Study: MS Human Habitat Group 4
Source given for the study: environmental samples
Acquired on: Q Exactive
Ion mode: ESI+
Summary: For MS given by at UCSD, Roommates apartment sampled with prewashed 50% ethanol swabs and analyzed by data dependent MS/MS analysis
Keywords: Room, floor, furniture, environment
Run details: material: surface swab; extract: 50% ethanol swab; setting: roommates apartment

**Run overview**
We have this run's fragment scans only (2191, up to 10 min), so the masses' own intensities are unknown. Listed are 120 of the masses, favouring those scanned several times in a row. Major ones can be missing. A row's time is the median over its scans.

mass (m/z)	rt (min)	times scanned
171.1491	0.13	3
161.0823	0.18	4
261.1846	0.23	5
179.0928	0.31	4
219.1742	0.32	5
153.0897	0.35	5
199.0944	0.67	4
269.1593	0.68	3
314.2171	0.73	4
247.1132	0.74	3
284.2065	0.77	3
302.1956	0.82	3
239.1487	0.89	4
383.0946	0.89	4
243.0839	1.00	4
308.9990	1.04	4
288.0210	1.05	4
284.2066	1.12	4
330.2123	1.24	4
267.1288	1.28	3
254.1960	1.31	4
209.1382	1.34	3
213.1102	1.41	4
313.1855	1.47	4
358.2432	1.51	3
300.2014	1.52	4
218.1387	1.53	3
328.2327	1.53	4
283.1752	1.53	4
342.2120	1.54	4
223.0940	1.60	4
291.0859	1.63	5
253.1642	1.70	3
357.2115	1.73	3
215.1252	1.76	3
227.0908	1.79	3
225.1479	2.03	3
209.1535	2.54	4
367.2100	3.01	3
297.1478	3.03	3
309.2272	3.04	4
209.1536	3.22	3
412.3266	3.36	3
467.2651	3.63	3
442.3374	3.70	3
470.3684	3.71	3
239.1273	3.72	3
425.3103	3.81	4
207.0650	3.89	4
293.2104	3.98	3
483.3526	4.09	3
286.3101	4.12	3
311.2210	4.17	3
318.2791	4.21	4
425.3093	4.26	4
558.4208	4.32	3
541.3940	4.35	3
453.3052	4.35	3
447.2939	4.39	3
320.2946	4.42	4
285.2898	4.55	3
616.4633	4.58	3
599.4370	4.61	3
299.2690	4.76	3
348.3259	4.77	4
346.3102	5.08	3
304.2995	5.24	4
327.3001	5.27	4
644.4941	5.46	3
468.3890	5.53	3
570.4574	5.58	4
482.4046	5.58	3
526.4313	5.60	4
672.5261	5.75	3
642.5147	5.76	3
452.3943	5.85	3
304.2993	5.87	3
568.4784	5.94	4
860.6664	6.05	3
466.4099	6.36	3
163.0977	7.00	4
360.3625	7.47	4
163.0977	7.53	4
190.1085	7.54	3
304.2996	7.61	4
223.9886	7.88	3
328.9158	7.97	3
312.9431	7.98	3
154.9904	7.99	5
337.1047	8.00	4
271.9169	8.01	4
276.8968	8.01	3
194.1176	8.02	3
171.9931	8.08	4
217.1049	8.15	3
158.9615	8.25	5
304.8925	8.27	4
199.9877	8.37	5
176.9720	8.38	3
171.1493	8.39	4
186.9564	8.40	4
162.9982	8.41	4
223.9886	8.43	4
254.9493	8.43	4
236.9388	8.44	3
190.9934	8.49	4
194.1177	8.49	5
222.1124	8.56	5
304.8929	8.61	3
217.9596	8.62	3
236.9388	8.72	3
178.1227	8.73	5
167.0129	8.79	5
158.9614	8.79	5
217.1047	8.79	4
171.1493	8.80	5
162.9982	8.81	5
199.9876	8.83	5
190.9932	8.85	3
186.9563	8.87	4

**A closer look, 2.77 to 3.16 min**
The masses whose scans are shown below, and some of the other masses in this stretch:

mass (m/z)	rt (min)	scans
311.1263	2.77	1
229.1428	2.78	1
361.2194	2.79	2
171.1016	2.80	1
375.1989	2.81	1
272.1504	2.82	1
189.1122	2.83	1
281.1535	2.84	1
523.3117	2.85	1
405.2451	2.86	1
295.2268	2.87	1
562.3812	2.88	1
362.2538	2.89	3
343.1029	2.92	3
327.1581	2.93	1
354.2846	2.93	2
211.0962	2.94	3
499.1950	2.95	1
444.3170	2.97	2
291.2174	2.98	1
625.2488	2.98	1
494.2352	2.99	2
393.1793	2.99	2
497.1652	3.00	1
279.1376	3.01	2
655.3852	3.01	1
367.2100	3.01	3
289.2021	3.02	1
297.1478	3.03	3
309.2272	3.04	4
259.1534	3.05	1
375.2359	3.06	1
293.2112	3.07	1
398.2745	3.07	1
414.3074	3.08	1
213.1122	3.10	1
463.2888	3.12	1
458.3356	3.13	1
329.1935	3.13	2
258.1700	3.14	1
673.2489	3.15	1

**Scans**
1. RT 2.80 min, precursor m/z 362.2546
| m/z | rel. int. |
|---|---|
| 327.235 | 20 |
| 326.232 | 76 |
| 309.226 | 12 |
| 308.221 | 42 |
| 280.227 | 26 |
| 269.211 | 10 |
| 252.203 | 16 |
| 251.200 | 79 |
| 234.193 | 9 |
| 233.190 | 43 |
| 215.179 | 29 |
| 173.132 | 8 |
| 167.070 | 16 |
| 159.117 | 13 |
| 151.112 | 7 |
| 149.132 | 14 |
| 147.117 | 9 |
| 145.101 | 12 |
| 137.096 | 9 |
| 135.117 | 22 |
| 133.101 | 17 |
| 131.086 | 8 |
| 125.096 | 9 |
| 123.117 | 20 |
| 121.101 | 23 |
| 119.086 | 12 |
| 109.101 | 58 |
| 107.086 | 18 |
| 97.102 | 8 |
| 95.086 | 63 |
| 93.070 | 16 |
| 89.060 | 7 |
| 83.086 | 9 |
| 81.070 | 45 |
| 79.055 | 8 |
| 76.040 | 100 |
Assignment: C18H36NO6+; most likely C18H35NO6 as [M+H]+. No structure assigned. Estimated probability 0.98. Likely class: Carboxylic acids and derivatives.
Chance of each structure for C18H35NO6 [M+H]+: O=C(O)CNC(=O)CCCCCCCC(O)C(O)CCCCCCO (in silico) 0.16; something else 0.84
Peaks: m/z 76.040 C2H6NO2+; m/z 79.055 C6H7+; m/z 81.070 C6H9+; m/z 83.086 C6H11+; m/z 89.060 C4H9O2+; m/z 93.070 C7H9+; m/z 95.086 C7H11+; m/z 97.102 C7H13+; m/z 107.086 C8H11+; m/z 109.101 C8H13+; m/z 119.086 C9H11+; m/z 121.101 C9H13+; m/z 123.117 C9H15+; m/z 125.096 C8H13O+; m/z 131.086 C10H11+; m/z 135.117 C10H15+; m/z 137.096 C9H13O+; m/z 145.101 C11H13+; m/z 147.117 C11H15+; m/z 149.132 C11H17+; m/z 151.112 C10H15O+; m/z 159.117 C12H15+; m/z 167.070 C9H11O3+; m/z 173.132 C13H17+; m/z 215.179 C16H23+; m/z 233.190 C16H25O+; m/z 251.200 C16H27O2+; m/z 269.211 C16H29O3+ (C2H7NO3 lost); m/z 280.227 C17H30NO2+; m/z 308.221 C18H30NO3+ (3 H2O lost); m/z 326.232 C18H32NO4+ (2 H2O lost)

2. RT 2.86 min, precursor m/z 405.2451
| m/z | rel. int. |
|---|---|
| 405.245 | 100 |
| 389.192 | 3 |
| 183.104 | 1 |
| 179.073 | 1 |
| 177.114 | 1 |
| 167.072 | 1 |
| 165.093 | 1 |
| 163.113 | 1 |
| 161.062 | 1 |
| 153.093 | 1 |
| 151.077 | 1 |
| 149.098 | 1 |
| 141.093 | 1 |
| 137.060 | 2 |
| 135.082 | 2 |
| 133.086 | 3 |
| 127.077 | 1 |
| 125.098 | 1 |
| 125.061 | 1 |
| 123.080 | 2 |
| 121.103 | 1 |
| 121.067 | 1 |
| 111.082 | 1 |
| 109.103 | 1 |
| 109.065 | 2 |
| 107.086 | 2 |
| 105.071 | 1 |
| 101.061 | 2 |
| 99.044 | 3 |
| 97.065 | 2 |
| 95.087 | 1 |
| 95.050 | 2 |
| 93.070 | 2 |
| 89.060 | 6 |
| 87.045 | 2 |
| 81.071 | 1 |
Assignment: Low-mass fragments fit 109.065 C7H9O+, 107.086 C8H11+, 99.044 C5H7O2+, 97.065 C6H9O+, 95.050 C6H7O+, 93.070 C7H9+, 89.060 C4H9O2+. Possible markers: 89.060 (polyethylene glycol unit).

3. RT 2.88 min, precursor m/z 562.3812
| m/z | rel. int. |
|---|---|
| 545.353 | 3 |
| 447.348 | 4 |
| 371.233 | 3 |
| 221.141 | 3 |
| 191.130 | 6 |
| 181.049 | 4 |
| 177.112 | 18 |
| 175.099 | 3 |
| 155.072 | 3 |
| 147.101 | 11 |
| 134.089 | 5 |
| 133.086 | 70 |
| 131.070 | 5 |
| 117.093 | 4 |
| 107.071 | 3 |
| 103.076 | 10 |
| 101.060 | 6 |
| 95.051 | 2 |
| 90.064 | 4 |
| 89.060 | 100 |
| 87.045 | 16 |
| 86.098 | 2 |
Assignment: C25H56NO12+; most likely C25H52O12 as [M+NH4]+. No structure assigned. Estimated probability 0.97.
Chance of each structure for C25H52O12 [M+NH4]+: CC(C)OCCOCCOCCOCCOCCOCCOCCOCCOCCOCCOCCO 0.06; CCOCCOCCOCCOCCOCCOCCOCCOCCOCCOCCOCCOC 0.05; CC(COCCOCCOCCOCCOCCO)OCC(C)OCC(C)OCCOCCOCCO (in silico) 0.04; something else 0.85
Peaks: m/z 87.045 C4H7O2+; m/z 89.060 C4H9O2+; m/z 101.060 C5H9O2+; m/z 103.076 C5H11O2+; m/z 131.070 C6H11O3+; m/z 147.101 C7H15O3+; m/z 177.112 C8H17O4+

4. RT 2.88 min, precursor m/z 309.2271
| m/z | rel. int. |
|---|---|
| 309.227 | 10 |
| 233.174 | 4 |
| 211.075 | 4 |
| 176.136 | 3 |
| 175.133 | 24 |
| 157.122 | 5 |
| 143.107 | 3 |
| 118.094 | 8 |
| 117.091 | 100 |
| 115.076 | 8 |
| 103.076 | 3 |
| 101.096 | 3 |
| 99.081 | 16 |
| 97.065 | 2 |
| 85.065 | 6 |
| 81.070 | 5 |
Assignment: C15H33O6+; most likely C15H32O6 as [M+H]+. No structure assigned. Estimated probability 0.97. Likely class: Organooxygen compounds.
Chance of each structure for C15H32O6 [M+H]+: PPG (5), CC(O)COC(C)COC(C)COC(C)COC(C)CO 0.20; OCCCOCCCOCCCOCCCOCCCO 0.10; CC(O)COCC(C)OC(C)COCC(C)OC(C)CO 0.08; CC(O)COC(C)COCC(C)OCC(C)OCC(C)O 0.05; CC(O)COCC(C)OCC(C)OCC(C)OCC(C)O (in silico) 0.03; something else 0.54
Peaks: m/z 81.070 C6H9+; m/z 85.065 C5H9O+; m/z 99.081 C6H11O+; m/z 115.076 C6H11O2+; m/z 117.091 C6H13O2+; m/z 157.122 C9H17O2+; m/z 175.133 C9H19O3+; m/z 233.174 C12H25O4+ (C3H8O2 lost); m/z 309.227 C15H33O6+ precursor

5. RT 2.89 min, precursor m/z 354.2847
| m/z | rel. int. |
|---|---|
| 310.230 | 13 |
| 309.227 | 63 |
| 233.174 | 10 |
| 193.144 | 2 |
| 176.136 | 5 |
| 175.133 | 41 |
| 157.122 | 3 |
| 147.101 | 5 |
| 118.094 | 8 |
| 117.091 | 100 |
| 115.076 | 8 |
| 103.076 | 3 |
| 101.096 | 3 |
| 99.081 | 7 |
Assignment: C17H40NO6+; most likely C17H36O6 as [M+NH4]+. No structure assigned. Estimated probability 0.97.
Chance of each structure for C17H36O6 [M+NH4]+: CCOCC(C)OCC(C)OCC(C)OCC(C)OCC(C)O 0.43; CCOC(C)COC(C)COC(C)COC(C)COC(C)CO 0.11; CCOCCCOCCCOCCCOCCCOCCCO (in silico) 0.03; something else 0.43
Peaks: m/z 99.081 C6H11O+; m/z 115.076 C6H11O2+; m/z 117.091 C6H13O2+; m/z 147.101 C7H15O3+; m/z 175.133 C9H19O3+; m/z 309.227 C15H33O6+ (C2H7N lost)

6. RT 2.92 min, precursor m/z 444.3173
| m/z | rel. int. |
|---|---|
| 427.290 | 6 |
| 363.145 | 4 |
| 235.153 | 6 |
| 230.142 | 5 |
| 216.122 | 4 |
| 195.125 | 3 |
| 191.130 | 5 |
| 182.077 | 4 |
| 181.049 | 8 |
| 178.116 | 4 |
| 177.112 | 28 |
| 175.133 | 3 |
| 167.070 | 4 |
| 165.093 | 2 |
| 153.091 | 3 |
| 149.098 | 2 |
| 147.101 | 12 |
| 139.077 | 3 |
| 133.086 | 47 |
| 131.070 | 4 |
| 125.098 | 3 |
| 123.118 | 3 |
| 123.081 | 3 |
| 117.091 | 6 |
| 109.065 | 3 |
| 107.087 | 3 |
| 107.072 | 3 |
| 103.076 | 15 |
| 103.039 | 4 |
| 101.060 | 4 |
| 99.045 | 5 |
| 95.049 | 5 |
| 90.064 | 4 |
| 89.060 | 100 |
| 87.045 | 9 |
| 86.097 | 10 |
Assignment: C20H46NO9+; most likely C20H42O9 as [M+NH4]+. No structure assigned. Estimated probability 0.92.
Peaks: m/z 87.045 C4H7O2+; m/z 89.060 C4H9O2+; m/z 95.049 C6H7O+; m/z 101.060 C5H9O2+; m/z 103.076 C5H11O2+; m/z 117.091 C6H13O2+; m/z 147.101 C7H15O3+; m/z 167.070 C9H11O3+; m/z 177.112 C8H17O4+; m/z 181.049 C9H9O4+; m/z 235.153 C11H23O5+; m/z 427.290 C20H43O9+ (NH3 lost)

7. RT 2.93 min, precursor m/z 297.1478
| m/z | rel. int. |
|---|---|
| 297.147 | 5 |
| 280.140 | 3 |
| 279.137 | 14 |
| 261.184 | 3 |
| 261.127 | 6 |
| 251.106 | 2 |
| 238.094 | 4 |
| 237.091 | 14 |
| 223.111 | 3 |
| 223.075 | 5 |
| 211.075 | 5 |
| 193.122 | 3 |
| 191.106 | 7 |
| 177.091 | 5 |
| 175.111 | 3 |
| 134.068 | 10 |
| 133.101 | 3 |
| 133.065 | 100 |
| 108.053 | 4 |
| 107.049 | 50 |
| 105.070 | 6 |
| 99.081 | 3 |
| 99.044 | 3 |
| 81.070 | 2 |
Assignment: The ion is C19H21O3+. Estimated probability 1.00.
Peaks: m/z 105.070 C8H9+; m/z 107.049 C7H7O+; m/z 133.065 C9H9O+; m/z 177.091 C11H13O2+; m/z 191.106 C12H15O2+; m/z 211.075 C14H11O2+ (C5H10O lost); m/z 223.075 C15H11O2+ (C4H10O lost); m/z 237.091 C16H13O2+ (C3H8O lost); m/z 261.127 C19H17O+ (2 H2O lost); m/z 279.137 C19H19O2+ (H2O lost); m/z 297.147 C19H21O3+ precursor

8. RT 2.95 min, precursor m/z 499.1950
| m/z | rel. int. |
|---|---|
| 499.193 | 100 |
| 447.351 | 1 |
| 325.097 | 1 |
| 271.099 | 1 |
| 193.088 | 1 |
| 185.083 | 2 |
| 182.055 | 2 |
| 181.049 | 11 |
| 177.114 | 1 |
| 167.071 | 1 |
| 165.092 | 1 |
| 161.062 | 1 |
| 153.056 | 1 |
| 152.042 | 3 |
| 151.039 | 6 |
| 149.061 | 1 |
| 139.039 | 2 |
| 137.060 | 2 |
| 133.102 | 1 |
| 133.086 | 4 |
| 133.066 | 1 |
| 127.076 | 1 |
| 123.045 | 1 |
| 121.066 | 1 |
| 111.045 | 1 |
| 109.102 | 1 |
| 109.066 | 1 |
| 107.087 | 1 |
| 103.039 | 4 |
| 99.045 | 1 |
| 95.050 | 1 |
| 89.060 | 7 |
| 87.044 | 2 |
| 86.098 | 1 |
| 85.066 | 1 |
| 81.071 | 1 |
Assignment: [M+Na]+ of C25H32O9; probably O=C(CCc1ccc(O)cc1)CC(CCc1ccc(O)cc1)OC1OC(CO)C(O)C(O)C1O or a near isomer. This ion alone may not settle the call. Estimated probability 0.71.
Peaks: m/z 81.071 C6H9+; m/z 85.066 C5H9O+; m/z 87.044 C4H7O2+; m/z 89.060 C4H9O2+; m/z 103.039 C4H7O3+; m/z 109.102 C8H13+; m/z 111.045 C6H7O2+; m/z 127.076 C7H11O2+; m/z 133.066 C9H9O+; m/z 137.060 C8H9O2+; m/z 139.039 C7H7O3+; m/z 149.061 C9H9O2+; m/z 151.039 C8H7O3+; m/z 167.071 C9H11O3+; m/z 181.049 C9H9O4+; m/z 499.193 C25H32NaO9+ precursor

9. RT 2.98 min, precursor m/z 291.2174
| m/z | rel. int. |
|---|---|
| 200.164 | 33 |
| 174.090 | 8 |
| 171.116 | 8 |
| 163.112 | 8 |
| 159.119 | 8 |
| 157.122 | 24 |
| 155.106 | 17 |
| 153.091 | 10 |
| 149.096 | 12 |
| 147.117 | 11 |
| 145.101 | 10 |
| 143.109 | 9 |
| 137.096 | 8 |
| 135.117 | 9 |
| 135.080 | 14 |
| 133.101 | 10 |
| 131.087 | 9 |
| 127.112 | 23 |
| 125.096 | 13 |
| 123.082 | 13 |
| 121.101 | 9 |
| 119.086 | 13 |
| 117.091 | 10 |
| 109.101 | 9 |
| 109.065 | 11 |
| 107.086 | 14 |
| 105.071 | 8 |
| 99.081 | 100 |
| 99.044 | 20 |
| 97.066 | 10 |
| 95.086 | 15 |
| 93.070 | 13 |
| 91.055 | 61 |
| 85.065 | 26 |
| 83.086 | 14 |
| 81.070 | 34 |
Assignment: Tentative composition C15H31O5+. This ion alone may not settle the call. Estimated probability 0.82.
Peaks: m/z 81.070 C6H9+; m/z 83.086 C6H11+; m/z 85.065 C5H9O+; m/z 91.055 C7H7+; m/z 93.070 C7H9+; m/z 95.086 C7H11+; m/z 99.044 C5H7O2+; m/z 99.081 C6H11O+; m/z 107.086 C8H11+; m/z 109.065 C7H9O+; m/z 109.101 C8H13+; m/z 117.091 C6H13O2+; m/z 119.086 C9H11+; m/z 121.101 C9H13+; m/z 125.096 C8H13O+; m/z 127.112 C8H15O+; m/z 135.080 C9H11O+; m/z 135.117 C10H15+; m/z 137.096 C9H13O+; m/z 145.101 C11H13+; m/z 147.117 C11H15+; m/z 149.096 C10H13O+; m/z 153.091 C9H13O2+; m/z 155.106 C9H15O2+; m/z 157.122 C9H17O2+

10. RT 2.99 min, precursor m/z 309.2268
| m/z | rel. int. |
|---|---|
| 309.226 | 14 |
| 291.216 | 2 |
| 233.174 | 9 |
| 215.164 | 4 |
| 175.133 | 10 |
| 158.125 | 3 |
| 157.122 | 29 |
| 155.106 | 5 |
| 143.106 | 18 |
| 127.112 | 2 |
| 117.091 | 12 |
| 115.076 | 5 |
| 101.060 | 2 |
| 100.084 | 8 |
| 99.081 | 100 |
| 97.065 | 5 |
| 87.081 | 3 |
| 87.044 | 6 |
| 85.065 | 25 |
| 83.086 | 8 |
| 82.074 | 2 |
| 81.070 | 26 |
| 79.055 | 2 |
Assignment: The ion is C15H33O6+. Estimated probability 1.00.
Peaks: m/z 81.070 C6H9+; m/z 83.086 C6H11+; m/z 85.065 C5H9O+; m/z 87.044 C4H7O2+; m/z 97.065 C6H9O+; m/z 99.081 C6H11O+; m/z 115.076 C6H11O2+; m/z 117.091 C6H13O2+; m/z 143.106 C8H15O2+; m/z 155.106 C9H15O2+; m/z 157.122 C9H17O2+; m/z 175.133 C9H19O3+; m/z 215.164 C12H23O3+; m/z 233.174 C12H25O4+ (C3H8O2 lost); m/z 309.226 C15H33O6+ precursor

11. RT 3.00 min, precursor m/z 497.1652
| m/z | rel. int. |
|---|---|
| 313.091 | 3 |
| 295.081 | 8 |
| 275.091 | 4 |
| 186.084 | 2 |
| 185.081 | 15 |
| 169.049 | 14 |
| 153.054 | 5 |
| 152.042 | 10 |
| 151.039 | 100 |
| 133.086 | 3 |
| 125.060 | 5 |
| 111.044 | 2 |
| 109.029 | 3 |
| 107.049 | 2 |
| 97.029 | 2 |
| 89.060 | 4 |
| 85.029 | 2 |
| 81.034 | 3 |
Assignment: The ion is C23H29O12+. Estimated probability 1.00.
Peaks: m/z 89.060 C4H9O2+; m/z 125.060 C7H9O2+; m/z 151.039 C8H7O3+; m/z 153.054 C8H9O3+; m/z 169.049 C8H9O4+; m/z 185.081 C9H13O4+; m/z 295.081 C14H15O7+

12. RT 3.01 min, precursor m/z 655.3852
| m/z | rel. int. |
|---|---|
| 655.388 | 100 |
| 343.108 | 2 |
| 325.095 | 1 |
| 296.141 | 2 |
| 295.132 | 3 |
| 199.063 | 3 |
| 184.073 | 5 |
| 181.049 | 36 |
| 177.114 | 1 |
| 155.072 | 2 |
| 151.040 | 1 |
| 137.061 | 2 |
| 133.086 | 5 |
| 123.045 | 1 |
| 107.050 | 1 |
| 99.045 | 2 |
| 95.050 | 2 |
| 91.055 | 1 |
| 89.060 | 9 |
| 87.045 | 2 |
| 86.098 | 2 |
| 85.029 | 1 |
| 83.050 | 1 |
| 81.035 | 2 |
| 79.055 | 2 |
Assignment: Low-mass fragments fit 89.060 C4H9O2+. Possible markers: 89.060 (polyethylene glycol unit).

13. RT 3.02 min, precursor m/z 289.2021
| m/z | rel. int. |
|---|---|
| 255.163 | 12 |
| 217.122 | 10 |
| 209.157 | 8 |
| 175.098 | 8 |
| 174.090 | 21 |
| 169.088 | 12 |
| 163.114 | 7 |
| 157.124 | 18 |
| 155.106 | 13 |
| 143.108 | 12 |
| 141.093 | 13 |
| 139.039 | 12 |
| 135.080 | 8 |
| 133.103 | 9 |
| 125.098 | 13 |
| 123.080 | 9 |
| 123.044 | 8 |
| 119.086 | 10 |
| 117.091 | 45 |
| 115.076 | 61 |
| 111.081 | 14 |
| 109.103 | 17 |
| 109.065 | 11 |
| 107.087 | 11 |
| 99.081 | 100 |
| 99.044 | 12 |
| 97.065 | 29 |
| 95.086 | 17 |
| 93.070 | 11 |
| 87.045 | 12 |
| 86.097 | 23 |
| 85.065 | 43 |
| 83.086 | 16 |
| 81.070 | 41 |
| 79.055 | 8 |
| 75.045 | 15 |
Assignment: Low-mass fragments fit 115.076 C6H11O2+, 111.081 C7H11O+, 99.081 C6H11O+, 99.044 C5H7O2+, 97.065 C6H9O+, 95.086 C7H11+, 86.097 C5H12N+, 85.065 C5H9O+, 83.086 C6H11+, 81.070 C6H9+, 79.055 C6H7+, 75.045 C3H7O2+. Possible markers: 86.097 (leucine or isoleucine immonium).

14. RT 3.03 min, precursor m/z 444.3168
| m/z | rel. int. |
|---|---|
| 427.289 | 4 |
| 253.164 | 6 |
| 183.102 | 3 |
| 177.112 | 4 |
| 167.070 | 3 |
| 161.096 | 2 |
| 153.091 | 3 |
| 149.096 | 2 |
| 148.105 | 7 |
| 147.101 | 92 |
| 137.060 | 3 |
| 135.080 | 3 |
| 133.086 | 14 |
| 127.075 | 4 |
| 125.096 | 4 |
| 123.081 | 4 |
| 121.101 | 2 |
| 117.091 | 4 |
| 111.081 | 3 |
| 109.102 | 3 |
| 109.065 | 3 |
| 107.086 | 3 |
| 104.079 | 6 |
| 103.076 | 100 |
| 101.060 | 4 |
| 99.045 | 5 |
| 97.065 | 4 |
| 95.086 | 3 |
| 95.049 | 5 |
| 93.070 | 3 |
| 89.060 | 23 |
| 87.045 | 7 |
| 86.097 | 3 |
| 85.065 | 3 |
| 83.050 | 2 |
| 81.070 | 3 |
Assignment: C20H46NO9+; most likely C20H42O9 as [M+NH4]+. No structure assigned. Estimated probability 0.91.
Chance of each structure for C20H42O9 [M+NH4]+: COCCOCCOCCOCCOCCOCCOCCOCCOC(C)C 0.10; CCCOCCOCCOCCOCCOCCOCCOCCOCCOC 0.04; something else 0.86
Peaks: m/z 87.045 C4H7O2+; m/z 89.060 C4H9O2+; m/z 95.049 C6H7O+; m/z 99.045 C5H7O2+; m/z 103.076 C5H11O2+; m/z 117.091 C6H13O2+; m/z 123.081 C8H11O+; m/z 125.096 C8H13O+; m/z 147.101 C7H15O3+; m/z 177.112 C8H17O4+; m/z 253.164 C11H25O6+

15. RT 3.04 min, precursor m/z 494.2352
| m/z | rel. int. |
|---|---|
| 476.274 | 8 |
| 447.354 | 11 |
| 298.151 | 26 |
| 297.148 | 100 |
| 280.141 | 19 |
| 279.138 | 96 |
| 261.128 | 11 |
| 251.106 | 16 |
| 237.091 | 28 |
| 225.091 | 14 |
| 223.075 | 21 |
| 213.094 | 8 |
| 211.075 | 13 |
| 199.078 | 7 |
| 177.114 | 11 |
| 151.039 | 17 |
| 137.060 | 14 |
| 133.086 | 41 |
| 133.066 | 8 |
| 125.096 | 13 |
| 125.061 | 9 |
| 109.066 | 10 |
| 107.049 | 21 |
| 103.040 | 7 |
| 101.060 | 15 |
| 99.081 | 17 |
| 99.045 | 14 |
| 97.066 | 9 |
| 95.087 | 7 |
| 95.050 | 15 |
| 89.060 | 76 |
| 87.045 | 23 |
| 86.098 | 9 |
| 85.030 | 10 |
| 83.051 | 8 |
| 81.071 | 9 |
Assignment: C25H36NO9+; most likely C25H32O9 as [M+NH4]+. No structure assigned. Estimated probability 0.97.
Peaks: m/z 87.045 C4H7O2+; m/z 89.060 C4H9O2+; m/z 95.050 C6H7O+; m/z 99.081 C6H11O+; m/z 101.060 C5H9O2+; m/z 107.049 C7H7O+; m/z 125.096 C8H13O+; m/z 137.060 C8H9O2+; m/z 151.039 C8H7O3+; m/z 177.114 C11H15NO+•; m/z 211.075 C14H11O2+; m/z 223.075 C15H11O2+; m/z 225.091 C15H13O2+; m/z 237.091 C16H13O2+; m/z 251.106 C17H15O2+; m/z 261.128 C19H17O+; m/z 297.148 C19H21O3+

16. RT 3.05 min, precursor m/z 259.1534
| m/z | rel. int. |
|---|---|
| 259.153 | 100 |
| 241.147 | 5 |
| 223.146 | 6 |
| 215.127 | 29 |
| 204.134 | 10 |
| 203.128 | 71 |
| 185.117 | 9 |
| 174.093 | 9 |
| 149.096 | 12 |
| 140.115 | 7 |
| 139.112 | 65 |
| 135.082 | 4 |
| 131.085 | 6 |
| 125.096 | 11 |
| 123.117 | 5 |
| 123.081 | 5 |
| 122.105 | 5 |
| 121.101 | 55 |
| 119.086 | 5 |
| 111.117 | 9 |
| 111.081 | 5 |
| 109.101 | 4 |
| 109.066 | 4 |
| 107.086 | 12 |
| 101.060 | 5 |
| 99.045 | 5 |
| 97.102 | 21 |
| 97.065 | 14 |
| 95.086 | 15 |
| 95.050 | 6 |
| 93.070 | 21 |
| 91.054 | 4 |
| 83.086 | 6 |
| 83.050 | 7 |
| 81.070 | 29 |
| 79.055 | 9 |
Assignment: Level 3: related to the [M+H]+ ion of 10-Methoxy-10-oxodecanoic acid, COC(=O)CCCCCCCCC(=O)O, with +C2H2O (+42.0106 Da). Likely C13H22O5, observed as [M+H]+. The scaffold is a hypothesis.
Peaks: m/z 79.055 C6H7+; m/z 81.070 C6H9+; m/z 83.050 C5H7O+; m/z 83.086 C6H11+; m/z 91.054 C7H7+; m/z 93.070 C7H9+; m/z 95.086 C7H11+; m/z 97.065 C6H9O+; m/z 97.102 C7H13+; m/z 107.086 C8H11+; m/z 111.081 C7H11O+; m/z 111.117 C8H15+; m/z 119.086 C9H11+; m/z 121.101 C9H13+; m/z 123.081 C8H11O+; m/z 125.096 C8H13O+; m/z 131.085 C10H11+; m/z 139.112 C9H15O+; m/z 149.096 C10H13O+; m/z 185.117 C10H17O3+ (C3H6O2 lost); m/z 203.128 C10H19O4+ (C3H4O lost); m/z 259.153 C13H23O5+ precursor

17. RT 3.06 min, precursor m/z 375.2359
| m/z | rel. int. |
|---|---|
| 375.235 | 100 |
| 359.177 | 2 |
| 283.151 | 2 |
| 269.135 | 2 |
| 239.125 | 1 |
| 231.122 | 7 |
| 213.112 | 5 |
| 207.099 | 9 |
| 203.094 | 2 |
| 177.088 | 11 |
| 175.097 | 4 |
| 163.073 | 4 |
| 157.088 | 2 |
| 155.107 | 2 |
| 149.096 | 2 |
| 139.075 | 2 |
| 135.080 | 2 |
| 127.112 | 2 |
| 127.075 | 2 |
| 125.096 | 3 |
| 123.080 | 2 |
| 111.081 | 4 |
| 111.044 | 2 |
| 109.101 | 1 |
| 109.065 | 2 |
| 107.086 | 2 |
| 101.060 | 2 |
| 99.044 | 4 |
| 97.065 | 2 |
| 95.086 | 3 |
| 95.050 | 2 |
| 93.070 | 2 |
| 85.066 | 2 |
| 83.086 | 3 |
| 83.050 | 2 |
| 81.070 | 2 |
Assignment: Low-mass fragments fit 111.081 C7H11O+, 111.044 C6H7O2+, 109.101 C8H13+, 109.065 C7H9O+, 107.086 C8H11+, 101.060 C5H9O2+, 99.044 C5H7O2+, 97.065 C6H9O+, 95.086 C7H11+, 95.050 C6H7O+, 93.070 C7H9+, 83.086 C6H11+, 83.050 C5H7O+, 81.070 C6H9+.

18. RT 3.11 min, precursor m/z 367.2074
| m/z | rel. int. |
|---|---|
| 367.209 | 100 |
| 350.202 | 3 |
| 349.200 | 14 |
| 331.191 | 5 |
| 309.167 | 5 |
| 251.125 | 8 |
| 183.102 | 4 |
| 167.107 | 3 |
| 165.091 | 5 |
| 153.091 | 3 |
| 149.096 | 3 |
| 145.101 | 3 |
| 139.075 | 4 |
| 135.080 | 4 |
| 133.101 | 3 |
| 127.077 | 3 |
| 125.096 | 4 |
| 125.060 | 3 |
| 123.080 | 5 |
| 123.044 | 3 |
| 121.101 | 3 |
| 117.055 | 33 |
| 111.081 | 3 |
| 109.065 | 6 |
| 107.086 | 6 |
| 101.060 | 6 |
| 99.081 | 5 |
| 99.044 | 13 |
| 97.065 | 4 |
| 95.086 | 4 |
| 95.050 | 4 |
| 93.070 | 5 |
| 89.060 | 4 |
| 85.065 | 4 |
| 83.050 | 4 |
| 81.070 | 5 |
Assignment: Tentative composition C18H32NaO6+. A better scan would help confirm this. Estimated probability 0.74.
Peaks: m/z 81.070 C6H9+; m/z 83.050 C5H7O+; m/z 85.065 C5H9O+; m/z 89.060 C4H9O2+; m/z 93.070 C7H9+; m/z 95.050 C6H7O+; m/z 95.086 C7H11+; m/z 97.065 C6H9O+; m/z 99.044 C5H7O2+; m/z 99.081 C6H11O+; m/z 101.060 C5H9O2+; m/z 107.086 C8H11+; m/z 109.065 C7H9O+; m/z 111.081 C7H11O+; m/z 117.055 C5H9O3+; m/z 121.101 C9H13+; m/z 123.044 C7H7O2+; m/z 123.080 C8H11O+; m/z 125.060 C7H9O2+; m/z 125.096 C8H13O+; m/z 135.080 C9H11O+; m/z 139.075 C8H11O2+; m/z 145.101 C11H13+; m/z 149.096 C10H13O+; m/z 153.091 C9H13O2+; m/z 165.091 C10H13O2+; m/z 167.107 C10H15O2+; m/z 183.102 C10H15O3+; m/z 251.125 C12H20NaO4+; m/z 309.167 C15H26NaO5+ (C3H6O lost); m/z 349.200 C18H30NaO5+ (H2O lost); m/z 367.209 C18H32NaO6+ precursor

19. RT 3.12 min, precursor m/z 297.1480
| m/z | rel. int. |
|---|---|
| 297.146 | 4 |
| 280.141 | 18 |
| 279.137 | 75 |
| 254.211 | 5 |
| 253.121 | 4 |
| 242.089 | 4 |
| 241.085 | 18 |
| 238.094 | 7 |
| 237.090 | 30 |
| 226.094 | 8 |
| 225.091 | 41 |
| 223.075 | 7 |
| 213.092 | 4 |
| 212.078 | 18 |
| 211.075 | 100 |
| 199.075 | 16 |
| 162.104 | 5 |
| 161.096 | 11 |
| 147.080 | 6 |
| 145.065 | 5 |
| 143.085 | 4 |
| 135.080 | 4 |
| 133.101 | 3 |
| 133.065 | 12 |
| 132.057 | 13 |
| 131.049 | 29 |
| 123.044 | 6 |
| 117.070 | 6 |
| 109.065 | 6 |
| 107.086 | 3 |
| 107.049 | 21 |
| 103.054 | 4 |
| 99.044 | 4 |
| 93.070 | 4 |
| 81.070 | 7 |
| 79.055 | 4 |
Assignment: The ion is C19H21O3+. Estimated probability 1.00.
Peaks: m/z 81.070 C6H9+; m/z 99.044 C5H7O2+; m/z 107.049 C7H7O+; m/z 109.065 C7H9O+; m/z 117.070 C9H9+; m/z 123.044 C7H7O2+; m/z 131.049 C9H7O+; m/z 132.057 C9H8O+•; m/z 133.065 C9H9O+; m/z 135.080 C9H11O+; m/z 145.065 C10H9O+; m/z 147.080 C10H11O+; m/z 161.096 C11H13O+; m/z 199.075 C13H11O2+ (C6H10O lost); m/z 211.075 C14H11O2+ (C5H10O lost); m/z 213.092 C14H13O2+ (C5H8O lost); m/z 223.075 C15H11O2+ (C4H10O lost); m/z 225.091 C15H13O2+ (C4H8O lost); m/z 237.090 C16H13O2+ (C3H8O lost); m/z 241.085 C15H13O3+ (C4H8 lost); m/z 279.137 C19H19O2+ (H2O lost); m/z 297.146 C19H21O3+ precursor

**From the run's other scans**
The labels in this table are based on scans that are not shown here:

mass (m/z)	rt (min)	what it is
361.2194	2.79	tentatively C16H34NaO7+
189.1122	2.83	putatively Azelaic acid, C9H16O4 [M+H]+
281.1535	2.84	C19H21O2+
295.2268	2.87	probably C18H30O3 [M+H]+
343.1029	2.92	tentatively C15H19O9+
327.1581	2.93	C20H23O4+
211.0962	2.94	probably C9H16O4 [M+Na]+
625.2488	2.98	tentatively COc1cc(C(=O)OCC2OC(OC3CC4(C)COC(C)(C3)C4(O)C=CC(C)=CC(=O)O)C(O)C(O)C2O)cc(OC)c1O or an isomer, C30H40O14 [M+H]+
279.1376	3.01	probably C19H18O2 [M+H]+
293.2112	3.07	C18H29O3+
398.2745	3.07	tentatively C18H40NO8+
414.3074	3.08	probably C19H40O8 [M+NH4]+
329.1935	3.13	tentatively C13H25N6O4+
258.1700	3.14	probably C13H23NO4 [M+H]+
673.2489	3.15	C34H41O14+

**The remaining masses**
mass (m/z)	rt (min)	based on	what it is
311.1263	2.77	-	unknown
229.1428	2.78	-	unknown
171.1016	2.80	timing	probably [M+H-H2O]+ of the molecule that gives 189.1122 (putatively Azelaic acid)
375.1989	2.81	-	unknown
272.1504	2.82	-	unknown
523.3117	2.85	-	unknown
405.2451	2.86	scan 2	unknown
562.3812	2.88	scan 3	probably C25H52O12 [M+NH4]+
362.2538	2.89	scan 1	probably C18H35NO6 [M+H]+
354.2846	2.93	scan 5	probably C17H36O6 [M+NH4]+
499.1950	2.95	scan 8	likely O=C(CCc1ccc(O)cc1)CC(CCc1ccc(O)cc1)OC1OC(CO)C(O)C(O)C1O or an isomer, C25H32O9 [M+Na]+
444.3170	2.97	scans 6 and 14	probably C20H42O9 [M+NH4]+
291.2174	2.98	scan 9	tentatively C15H31O5+
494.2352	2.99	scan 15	probably C25H32O9 [M+NH4]+
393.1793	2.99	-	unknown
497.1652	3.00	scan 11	C23H29O12+
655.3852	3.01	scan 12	unknown
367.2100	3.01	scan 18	tentatively C18H32NaO6+
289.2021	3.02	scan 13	unknown
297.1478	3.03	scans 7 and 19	C19H21O3+
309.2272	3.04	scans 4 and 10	probably C15H32O6 [M+H]+
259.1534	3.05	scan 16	probably C13H22O5 [M+H]+
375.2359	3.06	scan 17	unknown
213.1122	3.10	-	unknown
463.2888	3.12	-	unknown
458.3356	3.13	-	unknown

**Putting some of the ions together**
- At 2.83 min, 2 masses probably come from one molecule, putatively Azelaic acid (C9H16O4): 189.1122 [M+H]+ and 171.1016 [M+H-H2O]+.